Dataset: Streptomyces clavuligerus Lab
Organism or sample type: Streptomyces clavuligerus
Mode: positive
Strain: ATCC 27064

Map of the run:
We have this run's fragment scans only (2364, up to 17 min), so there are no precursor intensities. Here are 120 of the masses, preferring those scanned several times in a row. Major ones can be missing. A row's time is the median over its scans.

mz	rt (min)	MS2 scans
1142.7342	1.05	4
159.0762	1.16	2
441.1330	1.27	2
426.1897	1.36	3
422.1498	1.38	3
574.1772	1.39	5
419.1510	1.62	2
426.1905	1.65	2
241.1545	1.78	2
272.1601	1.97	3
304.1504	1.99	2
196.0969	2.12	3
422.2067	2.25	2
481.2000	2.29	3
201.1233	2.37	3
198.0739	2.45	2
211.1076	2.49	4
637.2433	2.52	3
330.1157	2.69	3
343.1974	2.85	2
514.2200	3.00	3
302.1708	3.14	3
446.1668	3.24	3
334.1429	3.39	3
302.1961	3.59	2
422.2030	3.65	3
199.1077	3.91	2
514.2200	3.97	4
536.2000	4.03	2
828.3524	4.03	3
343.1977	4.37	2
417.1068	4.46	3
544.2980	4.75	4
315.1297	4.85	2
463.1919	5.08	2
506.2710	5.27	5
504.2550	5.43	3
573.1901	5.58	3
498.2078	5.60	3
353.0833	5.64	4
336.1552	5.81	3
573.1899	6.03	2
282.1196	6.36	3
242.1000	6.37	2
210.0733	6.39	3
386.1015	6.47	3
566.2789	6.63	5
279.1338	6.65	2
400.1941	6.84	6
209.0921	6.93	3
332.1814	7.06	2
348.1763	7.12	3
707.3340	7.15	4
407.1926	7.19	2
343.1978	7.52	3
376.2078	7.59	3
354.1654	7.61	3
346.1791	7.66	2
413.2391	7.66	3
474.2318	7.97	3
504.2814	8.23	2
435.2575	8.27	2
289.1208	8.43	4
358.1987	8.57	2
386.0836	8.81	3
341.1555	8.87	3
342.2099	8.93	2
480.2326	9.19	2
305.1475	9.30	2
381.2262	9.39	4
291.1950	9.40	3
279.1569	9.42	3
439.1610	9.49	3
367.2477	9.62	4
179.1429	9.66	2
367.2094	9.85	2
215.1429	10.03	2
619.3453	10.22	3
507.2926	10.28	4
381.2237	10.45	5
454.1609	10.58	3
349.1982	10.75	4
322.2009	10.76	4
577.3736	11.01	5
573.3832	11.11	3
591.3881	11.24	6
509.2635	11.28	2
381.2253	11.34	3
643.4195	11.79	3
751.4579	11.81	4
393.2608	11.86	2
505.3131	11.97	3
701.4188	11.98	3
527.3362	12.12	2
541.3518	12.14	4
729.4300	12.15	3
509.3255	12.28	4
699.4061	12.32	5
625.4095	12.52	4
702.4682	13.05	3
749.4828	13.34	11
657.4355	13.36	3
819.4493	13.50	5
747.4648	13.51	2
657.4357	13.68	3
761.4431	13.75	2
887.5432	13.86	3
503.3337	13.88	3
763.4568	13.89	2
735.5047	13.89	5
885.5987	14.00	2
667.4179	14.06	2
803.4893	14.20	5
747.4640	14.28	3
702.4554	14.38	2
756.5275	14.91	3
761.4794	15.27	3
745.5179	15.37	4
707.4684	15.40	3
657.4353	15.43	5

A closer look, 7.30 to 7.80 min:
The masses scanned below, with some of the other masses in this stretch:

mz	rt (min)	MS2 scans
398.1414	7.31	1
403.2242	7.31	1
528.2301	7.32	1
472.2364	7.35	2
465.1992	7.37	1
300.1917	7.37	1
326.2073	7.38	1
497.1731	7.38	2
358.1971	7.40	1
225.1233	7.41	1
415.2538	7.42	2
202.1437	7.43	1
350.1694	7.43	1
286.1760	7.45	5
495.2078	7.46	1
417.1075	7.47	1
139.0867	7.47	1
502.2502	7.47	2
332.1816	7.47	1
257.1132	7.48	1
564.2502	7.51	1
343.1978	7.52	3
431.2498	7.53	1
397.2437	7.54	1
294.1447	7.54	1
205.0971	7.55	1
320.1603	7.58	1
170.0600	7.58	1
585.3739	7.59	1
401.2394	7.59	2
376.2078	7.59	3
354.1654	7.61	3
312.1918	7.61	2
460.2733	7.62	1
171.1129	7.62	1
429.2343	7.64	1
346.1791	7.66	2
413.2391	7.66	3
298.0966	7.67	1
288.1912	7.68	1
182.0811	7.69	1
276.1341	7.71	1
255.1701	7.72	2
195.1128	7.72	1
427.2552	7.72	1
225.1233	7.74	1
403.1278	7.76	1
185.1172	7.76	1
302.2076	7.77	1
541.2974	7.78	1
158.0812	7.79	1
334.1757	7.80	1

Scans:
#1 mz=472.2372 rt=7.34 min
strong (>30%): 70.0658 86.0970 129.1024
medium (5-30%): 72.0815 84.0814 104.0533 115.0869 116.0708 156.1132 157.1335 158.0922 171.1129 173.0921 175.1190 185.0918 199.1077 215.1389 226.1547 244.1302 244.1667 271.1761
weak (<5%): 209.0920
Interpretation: Small ions: 173.0921 C7H13N2O3+, 171.1129 C8H15N2O2+, 158.0922 C6H12N3O2+, 157.1335 C8H17N2O+, 156.1132 C7H14N3O+, 129.1024 C6H13N2O+, 116.0708 C5H10NO2+, 115.0869 C5H11N2O+, 86.0970 C5H12N+, 84.0814 C5H10N+. No formula scored well. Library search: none.

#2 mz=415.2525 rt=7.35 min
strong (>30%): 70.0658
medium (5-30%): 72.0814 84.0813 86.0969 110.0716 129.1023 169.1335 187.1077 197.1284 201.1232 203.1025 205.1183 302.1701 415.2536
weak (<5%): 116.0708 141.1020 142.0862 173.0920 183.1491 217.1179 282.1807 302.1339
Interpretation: Small ions: 169.1335 C9H17N2O+, 129.1023 C6H13N2O+, 110.0716 C5H8N3+, 86.0969 C5H12N+, 84.0813 C5H10N+. No formula scored well. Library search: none.

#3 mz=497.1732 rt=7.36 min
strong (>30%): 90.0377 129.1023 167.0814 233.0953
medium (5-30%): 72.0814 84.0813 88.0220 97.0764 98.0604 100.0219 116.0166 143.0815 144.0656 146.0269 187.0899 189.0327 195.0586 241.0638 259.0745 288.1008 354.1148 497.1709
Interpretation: Small ions: 167.0814 C8H11N2O2+, 144.0656 C6H10NO3+, 143.0815 C6H11N2O2+, 129.1023 C6H13N2O+, 98.0604 C5H8NO+, 97.0764 C5H9N2+, 84.0813 C5H10N+. Candidate ion formulas, none certain: C26H29N2O6S+, score 0.22; C18H33N4O8S2+, score 0.10. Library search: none.

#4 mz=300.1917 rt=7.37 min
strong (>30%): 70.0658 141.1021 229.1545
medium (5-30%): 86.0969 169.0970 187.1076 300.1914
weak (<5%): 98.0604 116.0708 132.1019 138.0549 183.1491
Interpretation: Ion C14H26N3O4+, likely [M+H]+ of C14H25N3O4; structure open.
Candidates for C14H25N3O4 [M+H]+, with the chance of each:
Ala-Pro-Ile, CCC(C)C(NC(=O)C1CCCN1C(=O)C(C)N)C(=O)O 48%
Ala-Pro-Leu, CC(C)CC(NC(=O)C1CCCN1C(=O)C(C)N)C(=O)O 12%
other 40%
Peak formulas, by exact mass:
70.0658 C4H8N+
86.0969 C5H12N+
141.1021 C7H13N2O+
169.0970 C8H13N2O2+
187.1076 C8H15N2O3+
229.1545 C11H21N2O3+
300.1914 C14H26N3O4+ precursor

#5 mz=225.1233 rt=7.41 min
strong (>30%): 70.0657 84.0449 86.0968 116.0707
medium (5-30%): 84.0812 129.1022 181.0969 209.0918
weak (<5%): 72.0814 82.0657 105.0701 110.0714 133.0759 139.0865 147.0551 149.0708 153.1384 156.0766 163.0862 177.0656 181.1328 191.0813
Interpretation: Composition C11H17N2O3+; not identified further.
Peak formulas, by exact mass:
70.0657 C4H8N+
84.0449 C4H6NO+
84.0812 C5H10N+
86.0968 C5H12N+
116.0707 C5H10NO2+
129.1022 C6H13N2O+
181.0969 C9H13N2O2+
181.1328 C10H17N2O+
209.0918 C10H13N2O3+

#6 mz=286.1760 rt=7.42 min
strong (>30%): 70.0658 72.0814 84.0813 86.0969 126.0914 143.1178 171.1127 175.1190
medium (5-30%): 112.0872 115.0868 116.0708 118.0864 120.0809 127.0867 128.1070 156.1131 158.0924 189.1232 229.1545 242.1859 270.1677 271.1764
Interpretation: Tentative composition C13H24N3O4+.
Candidates for C13H23N3O4 [M+H]+, with the chance of each:
Pro-Gly-Ile, CCC(C)C(NC(=O)CNC(=O)C1CCCN1)C(=O)O 14%
other 86%
Peak formulas, by exact mass:
70.0658 C4H8N+
72.0814 C4H10N+
84.0813 C5H10N+
86.0969 C5H12N+
112.0872 C5H10N3+
115.0868 C5H11N2O+
116.0708 C5H10NO2+
118.0864 C5H12NO2+
120.0809 C8H10N+
126.0914 C7H12NO+
127.0867 C6H11N2O+
128.1070 C7H14NO+
143.1178 C7H15N2O+
156.1131 C7H14N3O+
158.0924 C6H12N3O2+
171.1127 C8H15N2O2+
189.1232 C8H17N2O3+
229.1545 C11H21N2O3+
242.1859 C12H24N3O2+

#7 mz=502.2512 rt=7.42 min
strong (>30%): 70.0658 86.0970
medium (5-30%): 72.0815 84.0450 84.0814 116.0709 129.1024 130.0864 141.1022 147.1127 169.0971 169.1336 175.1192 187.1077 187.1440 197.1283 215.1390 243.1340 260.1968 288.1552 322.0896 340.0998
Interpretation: Ion C21H36N5O9+, likely [M+H]+ of C21H35N5O9; structure open.
Peak formulas, by exact mass:
70.0658 C4H8N+
72.0815 C4H10N+
84.0450 C4H6NO+
84.0814 C5H10N+
86.0970 C5H12N+
116.0709 C5H10NO2+
129.1024 C6H13N2O+
130.0864 C6H12NO2+
141.1022 C7H13N2O+
147.1127 C6H15N2O2+
169.0971 C8H13N2O2+
169.1336 C9H17N2O+
175.1192 C6H15N4O2+
187.1077 C8H15N2O3+
187.1440 C9H19N2O2+
197.1283 C10H17N2O2+
215.1390 C10H19N2O3+
243.1340 C11H19N2O4+
260.1968 C12H26N3O3+
288.1552 C12H22N3O5+

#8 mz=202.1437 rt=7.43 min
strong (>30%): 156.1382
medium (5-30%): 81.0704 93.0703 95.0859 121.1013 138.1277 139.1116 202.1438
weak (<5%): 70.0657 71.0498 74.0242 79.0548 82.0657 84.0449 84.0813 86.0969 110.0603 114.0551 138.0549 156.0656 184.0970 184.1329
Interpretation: Ion C10H20NO3+, likely [M+H]+ of C10H19NO3; structure open. Class: Carboxylic acids and derivatives.
Candidates for C10H19NO3 [M+H]+, with the chance of each:
CC(=O)C(C)NC(CC(C)C)C(=O)O (in silico) 8%
CCC(C)C(NC(C)C(C)=O)C(=O)O (in silico) 7%
other 85%
Peak formulas, by exact mass:
81.0704 C6H9+
84.0449 C4H6NO+
93.0703 C7H9+
95.0859 C7H11+
121.1013 C9H13+
138.1277 C9H16N+
139.1116 C9H15O+
156.1382 C9H18NO+
202.1438 C10H20NO3+ precursor

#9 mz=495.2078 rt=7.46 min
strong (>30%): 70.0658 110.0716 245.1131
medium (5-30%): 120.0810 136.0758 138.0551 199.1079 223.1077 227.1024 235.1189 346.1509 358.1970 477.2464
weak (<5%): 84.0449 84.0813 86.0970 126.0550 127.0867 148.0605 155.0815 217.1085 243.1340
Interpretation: Ion C22H31N4O9+, likely [M+H]+ of C22H30N4O9; structure open.
Candidates for C22H30N4O9 [M+H]+, with the chance of each:
NC(Cc1ccc(O)cc1)C(=O)NC(CO)C(=O)N1CCCC1C(=O)NC(CCC(=O)O)C(=O)O (in silico) 7%
NC(CO)C(=O)NC(Cc1ccc(O)cc1)C(=O)N1CCCC1C(=O)NC(CCC(=O)O)C(=O)O (in silico) 4%
other 89%
Peak formulas, by exact mass:
70.0658 C4H8N+
110.0716 C5H8N3+
120.0810 C8H10N+
127.0867 C6H11N2O+
136.0758 C8H10NO+
138.0551 C7H8NO2+
199.1079 C9H15N2O3+
223.1077 C11H15N2O3+
227.1024 C10H15N2O4+
235.1189 C11H15N4O2+
245.1131 C10H17N2O5+
346.1509 C15H24NO8+
358.1970 C16H28N3O6+

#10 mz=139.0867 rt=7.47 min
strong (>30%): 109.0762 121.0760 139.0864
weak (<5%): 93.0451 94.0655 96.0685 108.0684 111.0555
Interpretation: Ion C7H11N2O+, likely [M+H]+ of C7H10N2O; structure open.
Candidates for C7H10N2O [M+H]+, with the chance of each:
2-(3-methylpyrazin-2-yl)ethanol, Cc1nccnc1CCO 30%
2-(6-methylpyrazin-2-yl)ethanol, Cc1cncc(CCO)n1 21%
2-(5-methylpyrazin-2-yl)ethanol, Cc1cnc(CCO)cn1 5%
3-(2-methyl-1H-imidazol-5-yl)prop-2-en-1-ol, Cc1ncc(C=CCO)[nH]1 3%
other 41%
Peak formulas, by exact mass:
93.0451 C5H5N2+
109.0762 C6H9N2+
121.0760 C7H9N2+
139.0864 C7H11N2O+ precursor

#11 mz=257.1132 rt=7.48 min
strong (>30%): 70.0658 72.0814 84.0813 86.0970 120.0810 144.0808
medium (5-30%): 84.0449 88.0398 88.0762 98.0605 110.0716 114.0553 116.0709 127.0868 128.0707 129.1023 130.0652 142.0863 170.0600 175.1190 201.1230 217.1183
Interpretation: Tentative composition C11H17N2O5+.
Peak formulas, by exact mass:
70.0658 C4H8N+
72.0814 C4H10N+
84.0449 C4H6NO+
84.0813 C5H10N+
86.0970 C5H12N+
88.0398 C3H6NO2+
88.0762 C4H10NO+
98.0605 C5H8NO+
114.0553 C5H8NO2+
116.0709 C5H10NO2+
120.0810 C8H10N+
127.0868 C6H11N2O+
128.0707 C6H10NO2+
129.1023 C6H13N2O+
130.0652 C9H8N+
142.0863 C7H12NO2+
144.0808 C10H10N+
201.1230 C9H17N2O3+

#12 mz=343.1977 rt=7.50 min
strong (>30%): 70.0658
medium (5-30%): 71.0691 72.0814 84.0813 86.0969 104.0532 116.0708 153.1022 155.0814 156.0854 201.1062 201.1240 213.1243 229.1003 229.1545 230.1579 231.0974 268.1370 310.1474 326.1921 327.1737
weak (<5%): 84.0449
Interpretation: Ion C15H27N4O5+, likely [M+H]+ of C15H26N4O5; structure open. A better scan would help confirm this.
Peak formulas, by exact mass:
70.0658 C4H8N+
72.0814 C4H10N+
84.0449 C4H6NO+
84.0813 C5H10N+
86.0969 C5H12N+
116.0708 C5H10NO2+
153.1022 C8H13N2O+
155.0814 C7H11N2O2+
201.1240 C9H17N2O3+
213.1243 C10H17N2O3+
229.1545 C11H21N2O3+
231.0974 C9H15N2O5+

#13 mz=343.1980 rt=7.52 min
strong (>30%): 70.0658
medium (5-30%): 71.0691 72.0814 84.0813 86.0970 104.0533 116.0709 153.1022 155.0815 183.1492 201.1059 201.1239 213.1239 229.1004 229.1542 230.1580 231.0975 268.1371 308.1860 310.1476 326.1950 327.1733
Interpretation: Ion C15H27N4O5+, likely [M+H]+ of C15H26N4O5; structure open. A better scan would help confirm this.
Peak formulas, by exact mass:
70.0658 C4H8N+
72.0814 C4H10N+
84.0813 C5H10N+
86.0970 C5H12N+
116.0709 C5H10NO2+
153.1022 C8H13N2O+
155.0815 C7H11N2O2+
183.1492 C10H19N2O+
201.1239 C9H17N2O3+
213.1239 C10H17N2O3+
229.1542 C11H21N2O3+
231.0975 C9H15N2O5+

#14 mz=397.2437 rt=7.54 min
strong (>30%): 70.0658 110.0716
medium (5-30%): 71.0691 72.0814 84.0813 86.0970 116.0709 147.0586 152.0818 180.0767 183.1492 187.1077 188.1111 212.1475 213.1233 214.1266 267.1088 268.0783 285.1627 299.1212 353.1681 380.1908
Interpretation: Tentative composition C19H33N4O5+. A better scan would help confirm this.
Peak formulas, by exact mass:
70.0658 C4H8N+
72.0814 C4H10N+
84.0813 C5H10N+
86.0970 C5H12N+
110.0716 C5H8N3+
116.0709 C5H10NO2+
152.0818 C7H10N3O+
180.0767 C8H10N3O2+
183.1492 C10H19N2O+
187.1077 C8H15N2O3+
213.1233 C10H17N2O3+
267.1088 C11H15N4O4+

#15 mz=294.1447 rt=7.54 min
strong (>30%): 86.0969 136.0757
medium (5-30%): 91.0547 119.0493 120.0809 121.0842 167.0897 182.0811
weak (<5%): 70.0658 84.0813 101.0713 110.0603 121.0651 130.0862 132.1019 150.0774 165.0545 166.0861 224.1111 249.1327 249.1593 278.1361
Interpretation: [M+H]+ of C14H19N3O4; a weak lead is Ala-Gly-Phe, CC(N)C(=O)NCC(=O)NC(Cc1ccccc1)C(=O)O or something close to it.
Candidates for C14H19N3O4 [M+H]+, with the chance of each:
Ala-Gly-Phe, CC(N)C(=O)NCC(=O)NC(Cc1ccccc1)C(=O)O 36%
other 64%
Peak formulas, by exact mass:
84.0813 C5H10N+
86.0969 C5H12N+
91.0547 C7H7+
119.0493 C8H7O+
120.0809 C8H10N+
136.0757 C8H10NO+
165.0545 C9H9O3+
182.0811 C9H12NO3+

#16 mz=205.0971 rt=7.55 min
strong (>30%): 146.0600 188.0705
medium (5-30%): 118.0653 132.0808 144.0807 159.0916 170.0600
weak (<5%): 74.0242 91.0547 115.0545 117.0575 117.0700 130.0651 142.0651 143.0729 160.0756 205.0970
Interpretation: Neutral formula C11H12N2O2 ([M+H]+); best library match Tryptophan, SMILES NC(Cc1c[nH]c2ccccc12)C(=O)O. Alternative with the same formula: O=C(O)CNCc1c[nH]c2ccccc12.
Peak formulas, by exact mass:
74.0242 C2H4NO2+
91.0547 C7H7+
115.0545 C9H7+
117.0700 C9H9+
118.0653 C8H8N+
130.0651 C9H8N+
132.0808 C9H10N+
142.0651 C10H8N+
144.0807 C10H10N+
146.0600 C9H8NO+
159.0916 C10H11N2+
160.0756 C10H10NO+
170.0600 C11H8NO+
188.0705 C11H10NO2+
205.0970 C11H13N2O2+ precursor

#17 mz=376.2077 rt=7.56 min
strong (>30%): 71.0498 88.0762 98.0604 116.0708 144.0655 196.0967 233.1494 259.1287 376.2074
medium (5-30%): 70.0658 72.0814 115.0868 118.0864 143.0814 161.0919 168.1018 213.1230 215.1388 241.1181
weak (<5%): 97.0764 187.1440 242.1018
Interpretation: Ion C16H30N3O7+, likely [M+H]+ of C16H29N3O7; structure open.
Peak formulas, by exact mass:
70.0658 C4H8N+
71.0498 C4H7O+
72.0814 C4H10N+
88.0762 C4H10NO+
98.0604 C5H8NO+
115.0868 C5H11N2O+
116.0708 C5H10NO2+
118.0864 C5H12NO2+
143.0814 C6H11N2O2+
144.0655 C6H10NO3+
161.0919 C6H13N2O3+
168.1018 C9H14NO2+
187.1440 C9H19N2O2+
196.0967 C10H14NO3+
213.1230 C10H17N2O3+
215.1388 C10H19N2O3+
233.1494 C10H21N2O4+
241.1181 C11H17N2O4+
259.1287 C11H19N2O5+
376.2074 C16H30N3O7+ precursor

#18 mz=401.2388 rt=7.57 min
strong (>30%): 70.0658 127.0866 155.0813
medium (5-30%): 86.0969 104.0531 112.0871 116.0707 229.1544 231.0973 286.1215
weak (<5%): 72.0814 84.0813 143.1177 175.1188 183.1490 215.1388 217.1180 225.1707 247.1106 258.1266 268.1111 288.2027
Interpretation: Small ions: 155.0813 C7H11N2O2+, 127.0866 C6H11N2O+, 116.0707 C5H10NO2+, 112.0871 C5H10N3+, 86.0969 C5H12N+. No formula scored well. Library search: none.

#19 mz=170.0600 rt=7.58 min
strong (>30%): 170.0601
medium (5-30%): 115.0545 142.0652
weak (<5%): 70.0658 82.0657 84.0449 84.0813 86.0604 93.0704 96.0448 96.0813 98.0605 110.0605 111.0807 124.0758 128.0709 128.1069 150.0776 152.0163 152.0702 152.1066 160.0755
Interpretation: Composition C11H8NO+; not identified further.
Peak formulas, by exact mass:
115.0545 C9H7+
142.0652 C10H8N+
170.0601 C11H8NO+ precursor

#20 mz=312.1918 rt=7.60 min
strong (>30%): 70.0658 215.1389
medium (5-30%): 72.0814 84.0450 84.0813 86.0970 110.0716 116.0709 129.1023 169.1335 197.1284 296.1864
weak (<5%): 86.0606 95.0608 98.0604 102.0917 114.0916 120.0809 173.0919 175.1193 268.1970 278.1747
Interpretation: Ion C15H26N3O4+, likely [M+H]+ of C15H25N3O4; structure open. A better scan would help confirm this.
Peak formulas, by exact mass:
70.0658 C4H8N+
72.0814 C4H10N+
84.0450 C4H6NO+
84.0813 C5H10N+
86.0606 C4H8NO+
86.0970 C5H12N+
110.0716 C5H8N3+
116.0709 C5H10NO2+
129.1023 C6H13N2O+
169.1335 C9H17N2O+
197.1284 C10H17N2O2+
215.1389 C10H19N2O3+

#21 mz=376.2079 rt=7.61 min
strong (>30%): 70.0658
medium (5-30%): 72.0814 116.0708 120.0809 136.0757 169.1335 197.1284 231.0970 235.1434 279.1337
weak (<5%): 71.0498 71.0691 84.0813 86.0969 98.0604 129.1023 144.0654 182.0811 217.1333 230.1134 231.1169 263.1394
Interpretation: Ion C16H30N3O7+, likely [M+H]+ of C16H29N3O7; structure open. A better scan would help confirm this.
Peak formulas, by exact mass:
70.0658 C4H8N+
72.0814 C4H10N+
86.0969 C5H12N+
116.0708 C5H10NO2+
120.0809 C8H10N+
136.0757 C8H10NO+
169.1335 C9H17N2O+
197.1284 C10H17N2O2+
231.0970 C9H15N2O5+
235.1434 C13H19N2O2+
279.1337 C14H19N2O4+

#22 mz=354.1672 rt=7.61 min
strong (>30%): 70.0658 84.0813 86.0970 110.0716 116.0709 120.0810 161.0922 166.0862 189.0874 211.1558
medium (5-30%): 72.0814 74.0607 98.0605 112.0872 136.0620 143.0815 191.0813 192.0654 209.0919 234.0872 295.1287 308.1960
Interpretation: Small ions: 161.0922 C6H13N2O3+, 143.0815 C6H11N2O2+, 136.0620 C5H6N5+, 120.0810 C8H10N+, 116.0709 C5H10NO2+, 112.0872 C5H10N3+, 110.0716 C5H8N3+, 98.0605 C5H8NO+, 86.0970 C5H12N+, 84.0813 C5H10N+. No formula scored well. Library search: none.

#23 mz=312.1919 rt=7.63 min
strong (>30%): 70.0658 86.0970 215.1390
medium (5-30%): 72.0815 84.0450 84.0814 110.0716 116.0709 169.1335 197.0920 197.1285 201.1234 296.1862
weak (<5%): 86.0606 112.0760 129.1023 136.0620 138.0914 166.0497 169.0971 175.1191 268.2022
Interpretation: Ion C15H26N3O4+, likely [M+H]+ of C15H25N3O4; structure open.
Candidates for C15H25N3O4 [M+H]+, with the chance of each:
Val-pro-pro, CC(C)C(N)C(=O)N1CCCC1C(=O)N1CCCC1C(=O)O 8%
Pro-Val-Pro, CC(C)C(NC(=O)C1CCCN1)C(=O)N1CCCC1C(=O)O 5%
Pro-Pro-Val, CC(C)C(NC(=O)C1CCCN1C(=O)C1CCCN1)C(=O)O 3%
other 84%
Peak formulas, by exact mass:
70.0658 C4H8N+
72.0815 C4H10N+
84.0450 C4H6NO+
84.0814 C5H10N+
86.0970 C5H12N+
110.0716 C5H8N3+
116.0709 C5H10NO2+
129.1023 C6H13N2O+
169.0971 C8H13N2O2+
169.1335 C9H17N2O+
197.0920 C9H13N2O3+
197.1285 C10H17N2O2+
201.1234 C9H17N2O3+
215.1390 C10H19N2O3+

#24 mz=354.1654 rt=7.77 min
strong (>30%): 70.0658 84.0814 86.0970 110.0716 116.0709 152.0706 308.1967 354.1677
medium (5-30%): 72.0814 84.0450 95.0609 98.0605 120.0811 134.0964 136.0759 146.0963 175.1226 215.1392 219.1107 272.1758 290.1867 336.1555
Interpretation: Losses from the precursor: H2O to 336.1555. Small ions: 152.0706 C8H10NO2+, 146.0963 C10H12N+, 136.0759 C8H10NO+, 134.0964 C9H12N+, 120.0811 C8H10N+, 116.0709 C5H10NO2+, 110.0716 C5H8N3+, 98.0605 C5H8NO+, 95.0609 C5H7N2+, 86.0970 C5H12N+, 84.0814 C5H10N+. No formula scored well. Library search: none.

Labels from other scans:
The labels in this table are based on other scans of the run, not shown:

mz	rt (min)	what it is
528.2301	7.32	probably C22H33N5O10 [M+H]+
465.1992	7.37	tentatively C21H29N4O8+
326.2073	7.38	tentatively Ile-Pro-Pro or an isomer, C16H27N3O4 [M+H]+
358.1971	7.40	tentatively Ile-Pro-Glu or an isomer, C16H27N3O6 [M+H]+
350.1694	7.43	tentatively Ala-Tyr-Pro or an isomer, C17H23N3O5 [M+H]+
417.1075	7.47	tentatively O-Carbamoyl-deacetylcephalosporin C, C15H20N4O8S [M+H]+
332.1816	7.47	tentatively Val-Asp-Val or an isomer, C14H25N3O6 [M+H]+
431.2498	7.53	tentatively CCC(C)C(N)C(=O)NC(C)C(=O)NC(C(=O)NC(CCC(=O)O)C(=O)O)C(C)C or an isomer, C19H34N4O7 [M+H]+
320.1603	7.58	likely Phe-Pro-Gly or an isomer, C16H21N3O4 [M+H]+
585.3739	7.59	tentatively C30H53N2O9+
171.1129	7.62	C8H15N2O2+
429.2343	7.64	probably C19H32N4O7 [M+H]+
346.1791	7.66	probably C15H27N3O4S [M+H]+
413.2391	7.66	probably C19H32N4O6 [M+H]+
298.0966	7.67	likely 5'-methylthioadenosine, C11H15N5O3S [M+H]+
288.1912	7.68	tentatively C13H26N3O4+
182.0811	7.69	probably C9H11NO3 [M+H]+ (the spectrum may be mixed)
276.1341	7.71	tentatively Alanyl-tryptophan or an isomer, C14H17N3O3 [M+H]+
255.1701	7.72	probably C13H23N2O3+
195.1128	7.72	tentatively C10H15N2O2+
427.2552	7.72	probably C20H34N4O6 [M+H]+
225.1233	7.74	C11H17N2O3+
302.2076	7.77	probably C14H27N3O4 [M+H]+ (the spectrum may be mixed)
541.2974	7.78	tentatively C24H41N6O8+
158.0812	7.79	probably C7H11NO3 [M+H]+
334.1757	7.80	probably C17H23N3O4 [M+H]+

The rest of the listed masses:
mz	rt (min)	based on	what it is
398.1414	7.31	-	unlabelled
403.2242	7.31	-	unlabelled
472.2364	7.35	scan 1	unlabelled
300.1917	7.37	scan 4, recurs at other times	probably C14H25N3O4 [M+H]+ (perhaps background, or a peak's tail)
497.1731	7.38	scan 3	unlabelled
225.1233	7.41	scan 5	C11H17N2O3+
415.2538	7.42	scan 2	unlabelled
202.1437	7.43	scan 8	probably C10H19NO3 [M+H]+
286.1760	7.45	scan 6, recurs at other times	tentatively C13H24N3O4+ (perhaps background, or a peak's tail)
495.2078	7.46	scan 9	probably C22H30N4O9 [M+H]+
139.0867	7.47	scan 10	probably C7H10N2O [M+H]+
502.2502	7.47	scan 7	probably C21H35N5O9 [M+H]+
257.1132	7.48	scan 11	tentatively C11H17N2O5+
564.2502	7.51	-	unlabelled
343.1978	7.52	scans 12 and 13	probably C15H26N4O5 [M+H]+
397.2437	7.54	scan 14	tentatively C19H33N4O5+
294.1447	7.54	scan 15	tentatively Ala-Gly-Phe or an isomer, C14H19N3O4 [M+H]+
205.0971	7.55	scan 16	putatively Tryptophan or an isomer, C11H12N2O2 [M+H]+
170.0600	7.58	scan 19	C11H8NO+
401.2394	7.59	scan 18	unlabelled
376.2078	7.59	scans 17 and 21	probably C16H29N3O7 [M+H]+
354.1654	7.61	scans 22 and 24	unlabelled
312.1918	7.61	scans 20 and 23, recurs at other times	probably C15H25N3O4 [M+H]+ (perhaps background, or a peak's tail)
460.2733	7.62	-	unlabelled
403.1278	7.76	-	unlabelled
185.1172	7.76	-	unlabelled